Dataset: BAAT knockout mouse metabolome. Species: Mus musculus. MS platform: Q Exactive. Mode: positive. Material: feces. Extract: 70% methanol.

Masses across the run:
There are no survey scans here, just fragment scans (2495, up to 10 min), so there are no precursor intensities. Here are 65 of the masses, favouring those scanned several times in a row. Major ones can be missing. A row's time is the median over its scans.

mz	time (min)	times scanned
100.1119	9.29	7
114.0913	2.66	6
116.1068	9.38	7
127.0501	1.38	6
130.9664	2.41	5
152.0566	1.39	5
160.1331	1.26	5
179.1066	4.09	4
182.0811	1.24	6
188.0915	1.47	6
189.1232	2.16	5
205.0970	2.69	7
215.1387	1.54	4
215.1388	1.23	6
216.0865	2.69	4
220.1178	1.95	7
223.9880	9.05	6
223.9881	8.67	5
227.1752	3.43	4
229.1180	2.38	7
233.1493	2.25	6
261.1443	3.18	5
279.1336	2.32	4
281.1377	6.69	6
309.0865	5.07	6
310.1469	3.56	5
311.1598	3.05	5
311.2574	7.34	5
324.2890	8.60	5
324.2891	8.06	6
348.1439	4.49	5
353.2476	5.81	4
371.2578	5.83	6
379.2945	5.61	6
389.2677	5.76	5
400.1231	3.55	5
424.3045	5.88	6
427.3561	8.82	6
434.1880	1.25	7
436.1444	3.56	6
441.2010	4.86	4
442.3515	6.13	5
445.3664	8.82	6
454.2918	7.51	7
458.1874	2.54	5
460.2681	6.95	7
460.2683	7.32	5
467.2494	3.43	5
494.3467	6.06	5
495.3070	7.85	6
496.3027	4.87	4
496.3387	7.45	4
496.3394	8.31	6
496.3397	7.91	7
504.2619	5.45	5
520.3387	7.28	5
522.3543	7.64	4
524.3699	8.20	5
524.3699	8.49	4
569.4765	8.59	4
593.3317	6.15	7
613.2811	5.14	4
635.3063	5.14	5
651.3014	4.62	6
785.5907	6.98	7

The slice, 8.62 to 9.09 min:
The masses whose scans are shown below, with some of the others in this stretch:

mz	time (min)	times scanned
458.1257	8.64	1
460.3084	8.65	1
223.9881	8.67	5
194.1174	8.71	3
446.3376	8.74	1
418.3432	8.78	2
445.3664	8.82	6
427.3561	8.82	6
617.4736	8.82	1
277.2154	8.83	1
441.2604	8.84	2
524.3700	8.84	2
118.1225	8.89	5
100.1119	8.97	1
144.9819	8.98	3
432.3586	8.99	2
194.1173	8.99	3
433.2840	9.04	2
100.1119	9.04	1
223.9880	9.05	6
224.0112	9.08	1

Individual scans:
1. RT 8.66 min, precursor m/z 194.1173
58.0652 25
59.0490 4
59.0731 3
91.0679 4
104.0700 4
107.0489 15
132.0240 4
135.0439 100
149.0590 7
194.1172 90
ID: Tentatively (4-carboxyphenyl)methyl-trimethylazanium, C[N+](C)(C)Cc1ccc(C(=O)O)cc1 (C11H16NO2, [M]+).
Fragment ions:
194.1172 C11H16NO2+ (precursor)
149.0590 C9H9O2+ (loss of C2H7N)
135.0439 C8H7O2+ (loss of C3H9N)
107.0489 C7H7O+ (loss of C4H9NO)
58.0652 C3H8N+
Chance of each structure for C11H16NO2 [M]+:
(4-carboxyphenyl)methyl-trimethylazanium, C[N+](C)(C)Cc1ccc(C(=O)O)cc1: 0.57
(3-carboxyphenyl)methyl-trimethylazanium, C[N+](C)(C)Cc1cccc(C(=O)O)c1: 0.06
none of these: 0.37

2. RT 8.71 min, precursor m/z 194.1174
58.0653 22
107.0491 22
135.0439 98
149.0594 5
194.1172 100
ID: Tentatively (4-carboxyphenyl)methyl-trimethylazanium, C[N+](C)(C)Cc1ccc(C(=O)O)cc1 (C11H16NO2, [M]+).
Fragment ions:
194.1172 C11H16NO2+ (precursor)
149.0594 C9H9O2+ (loss of C2H7N)
135.0439 C8H7O2+ (loss of C3H9N)
107.0491 C7H7O+ (loss of C4H9NO)
58.0653 C3H8N+
Chance of each structure for C11H16NO2 [M]+:
(4-carboxyphenyl)methyl-trimethylazanium, C[N+](C)(C)Cc1ccc(C(=O)O)cc1: 0.58
(3-carboxyphenyl)methyl-trimethylazanium, C[N+](C)(C)Cc1cccc(C(=O)O)c1: 0.06
none of these: 0.36

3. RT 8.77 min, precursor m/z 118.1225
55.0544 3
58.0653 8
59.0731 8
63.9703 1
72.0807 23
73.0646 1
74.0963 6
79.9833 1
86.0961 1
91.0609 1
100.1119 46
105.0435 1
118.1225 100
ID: [M+H]+ of C6H15NO, probably N,N-Diethylethanolamine, CCN(CC)CCO.
Fragment ions:
118.1225 C6H16NO+ (precursor)
100.1119 C6H14N+ (loss of H2O)
74.0963 C4H12N+ (loss of C2H4O)
72.0807 C4H10N+ (loss of C2H6O)
58.0653 C3H8N+ (loss of C3H8O)
55.0544 C4H7+
Chance of each structure for C6H15NO [M+H]+:
N,N-Diethylethanolamine, CCN(CC)CCO: 0.88
none of these: 0.12

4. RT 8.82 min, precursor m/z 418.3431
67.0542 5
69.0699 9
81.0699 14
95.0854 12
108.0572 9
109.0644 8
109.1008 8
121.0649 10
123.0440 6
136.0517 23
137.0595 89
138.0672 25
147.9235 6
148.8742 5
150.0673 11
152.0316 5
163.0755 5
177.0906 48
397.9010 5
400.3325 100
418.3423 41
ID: Neutral losses: H2O to 400.3325. Formula candidates: C25H44N3O2+, score 0.61. If right, neutral C25H43N3O2, [M+H]+. Under C25H44N3O2+: fragment formulas: 400.3325 C25H42N3O+, 177.0906 C11H13O2+, 163.0755 C10H11O2+, 137.0595 C8H9O2+, 123.0440 C7H7O2+, 121.0649 C8H9O+, 109.1008 C8H13+, 109.0644 C7H9O+, 95.0854 C7H11+, 81.0699 C6H9+, 69.0699 C5H9+, 67.0542 C5H7+.

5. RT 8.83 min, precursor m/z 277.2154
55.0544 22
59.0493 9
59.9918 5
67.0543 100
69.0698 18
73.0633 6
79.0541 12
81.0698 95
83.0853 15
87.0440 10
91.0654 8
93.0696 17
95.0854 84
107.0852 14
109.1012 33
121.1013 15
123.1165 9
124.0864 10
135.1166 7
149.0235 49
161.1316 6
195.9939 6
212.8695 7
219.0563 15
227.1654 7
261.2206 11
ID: Tentative composition C18H29O2+.
Fragment ions:
161.1316 C12H17+
135.1166 C10H15+
123.1165 C9H15+
121.1013 C9H13+
109.1012 C8H13+
107.0852 C8H11+
95.0854 C7H11+
93.0696 C7H9+
87.0440 C4H7O2+
83.0853 C6H11+
81.0698 C6H9+
79.0541 C6H7+
69.0698 C5H9+
67.0543 C5H7+
59.0493 C3H7O+
55.0544 C4H7+

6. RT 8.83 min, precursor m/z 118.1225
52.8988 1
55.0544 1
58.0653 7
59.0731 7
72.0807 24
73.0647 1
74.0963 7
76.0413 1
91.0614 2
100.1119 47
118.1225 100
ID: [M+H]+ of C6H15NO, probably N,N-Diethylethanolamine, CCN(CC)CCO.
Fragment ions:
118.1225 C6H16NO+ (precursor)
100.1119 C6H14N+ (loss of H2O)
74.0963 C4H12N+ (loss of C2H4O)
72.0807 C4H10N+ (loss of C2H6O)
58.0653 C3H8N+ (loss of C3H8O)
Chance of each structure for C6H15NO [M+H]+:
N,N-Diethylethanolamine, CCN(CC)CCO: 0.89
none of these: 0.11

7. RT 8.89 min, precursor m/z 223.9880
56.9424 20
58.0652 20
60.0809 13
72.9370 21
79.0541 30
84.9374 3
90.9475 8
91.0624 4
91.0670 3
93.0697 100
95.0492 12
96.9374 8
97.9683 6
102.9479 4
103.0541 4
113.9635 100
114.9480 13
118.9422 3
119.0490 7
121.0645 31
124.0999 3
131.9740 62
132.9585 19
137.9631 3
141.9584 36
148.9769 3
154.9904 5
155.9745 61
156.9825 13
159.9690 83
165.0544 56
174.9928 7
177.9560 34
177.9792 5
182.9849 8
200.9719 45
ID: Likely inorganic or metal-containing ion.

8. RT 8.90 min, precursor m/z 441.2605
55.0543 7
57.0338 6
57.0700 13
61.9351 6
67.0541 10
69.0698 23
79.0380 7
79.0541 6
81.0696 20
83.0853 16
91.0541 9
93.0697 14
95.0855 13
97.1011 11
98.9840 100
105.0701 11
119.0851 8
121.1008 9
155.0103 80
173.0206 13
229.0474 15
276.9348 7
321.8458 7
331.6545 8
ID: A weak lead: LPG O-14:1, C20H41O8P, [M+H]+.
Fragment ions:
229.0474 C6H14O7P+
173.0206 C3H10O6P+
155.0103 C3H8O5P+
121.1008 C9H13+
119.0851 C9H11+
105.0701 C8H9+
98.9840 H4O4P+
97.1011 C7H13+
95.0855 C7H11+
93.0697 C7H9+
91.0541 C7H7+
83.0853 C6H11+
81.0696 C6H9+
79.0541 C6H7+
79.0380 C2H7O3+
69.0698 C5H9+
67.0541 C5H7+
57.0700 C4H9+
57.0338 C3H5O+
55.0543 C4H7+

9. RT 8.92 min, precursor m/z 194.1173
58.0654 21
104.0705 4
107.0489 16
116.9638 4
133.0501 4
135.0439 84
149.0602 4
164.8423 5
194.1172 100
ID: Tentatively (4-carboxyphenyl)methyl-trimethylazanium, C[N+](C)(C)Cc1ccc(C(=O)O)cc1 (C11H16NO2, [M]+).
Fragment ions:
194.1172 C11H16NO2+ (precursor)
149.0602 C9H9O2+ (loss of C2H7N)
135.0439 C8H7O2+ (loss of C3H9N)
107.0489 C7H7O+ (loss of C4H9NO)
104.0705 C4H10NO2+ (loss of C7H6)
58.0654 C3H8N+
Chance of each structure for C11H16NO2 [M]+:
(4-carboxyphenyl)methyl-trimethylazanium, C[N+](C)(C)Cc1ccc(C(=O)O)cc1: 0.57
(3-carboxyphenyl)methyl-trimethylazanium, C[N+](C)(C)Cc1cccc(C(=O)O)c1: 0.06
none of these: 0.37

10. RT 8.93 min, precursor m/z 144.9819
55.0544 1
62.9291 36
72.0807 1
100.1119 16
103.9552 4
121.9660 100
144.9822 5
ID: Likely inorganic or metal-containing ion.

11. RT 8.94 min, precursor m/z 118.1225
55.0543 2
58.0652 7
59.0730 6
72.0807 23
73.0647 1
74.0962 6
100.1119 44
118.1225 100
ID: [M+H]+ of C6H15NO, probably N,N-Diethylethanolamine, CCN(CC)CCO. Class: Organonitrogen compounds.
Fragment ions:
118.1225 C6H16NO+ (precursor)
100.1119 C6H14N+ (loss of H2O)
74.0962 C4H12N+ (loss of C2H4O)
72.0807 C4H10N+ (loss of C2H6O)
58.0652 C3H8N+ (loss of C3H8O)
55.0543 C4H7+
Chance of each structure for C6H15NO [M+H]+:
N,N-Diethylethanolamine, CCN(CC)CCO: 0.89
none of these: 0.11

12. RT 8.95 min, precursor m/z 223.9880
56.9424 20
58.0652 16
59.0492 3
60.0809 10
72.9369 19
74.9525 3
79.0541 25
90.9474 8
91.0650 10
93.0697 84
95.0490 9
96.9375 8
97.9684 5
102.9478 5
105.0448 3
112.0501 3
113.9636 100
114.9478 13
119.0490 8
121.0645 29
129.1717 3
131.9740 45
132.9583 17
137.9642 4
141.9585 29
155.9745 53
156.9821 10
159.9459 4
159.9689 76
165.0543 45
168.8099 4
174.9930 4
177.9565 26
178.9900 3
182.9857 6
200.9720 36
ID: Likely inorganic or metal-containing ion.

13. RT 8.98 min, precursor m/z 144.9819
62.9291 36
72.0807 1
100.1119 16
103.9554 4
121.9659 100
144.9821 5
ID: Likely inorganic or metal-containing ion.

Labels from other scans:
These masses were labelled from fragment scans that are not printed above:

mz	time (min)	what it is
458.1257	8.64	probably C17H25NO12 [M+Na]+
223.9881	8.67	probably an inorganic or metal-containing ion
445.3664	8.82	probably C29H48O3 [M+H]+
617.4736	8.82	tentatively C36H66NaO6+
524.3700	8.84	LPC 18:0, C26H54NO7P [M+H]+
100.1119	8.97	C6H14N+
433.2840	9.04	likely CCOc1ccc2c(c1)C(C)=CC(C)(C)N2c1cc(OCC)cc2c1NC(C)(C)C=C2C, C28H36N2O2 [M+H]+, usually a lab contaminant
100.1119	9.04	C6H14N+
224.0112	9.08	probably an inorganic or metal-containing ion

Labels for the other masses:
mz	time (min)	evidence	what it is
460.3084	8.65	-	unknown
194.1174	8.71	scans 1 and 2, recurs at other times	tentatively (4-carboxyphenyl)methyl-trimethylazanium, C11H16NO2 [M]+, usually a lab contaminant (perhaps background, or a peak's tail)
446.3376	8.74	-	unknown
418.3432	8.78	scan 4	unknown
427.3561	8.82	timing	probably [M+H-H2O]+ of the molecule that gives 445.3664 (C29H48O3)
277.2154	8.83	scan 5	tentatively C18H29O2+
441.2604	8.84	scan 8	tentatively LPG O-14:1, C20H41O8P [M+H]+
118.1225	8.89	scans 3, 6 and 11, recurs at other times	likely N,N-Diethylethanolamine, C6H15NO [M+H]+, usually a lab contaminant (perhaps background, or a peak's tail)
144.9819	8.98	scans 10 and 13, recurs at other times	probably an inorganic or metal-containing ion (perhaps background, or a peak's tail)
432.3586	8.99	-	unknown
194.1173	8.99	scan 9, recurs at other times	tentatively (4-carboxyphenyl)methyl-trimethylazanium, C11H16NO2 [M]+, usually a lab contaminant (perhaps background, or a peak's tail)
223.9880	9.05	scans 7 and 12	probably an inorganic or metal-containing ion

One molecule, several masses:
- At 8.82 min, 2 masses probably come from one molecule, C29H48O3: 445.3664 [M+H]+ and 427.3561 [M+H-H2O]+.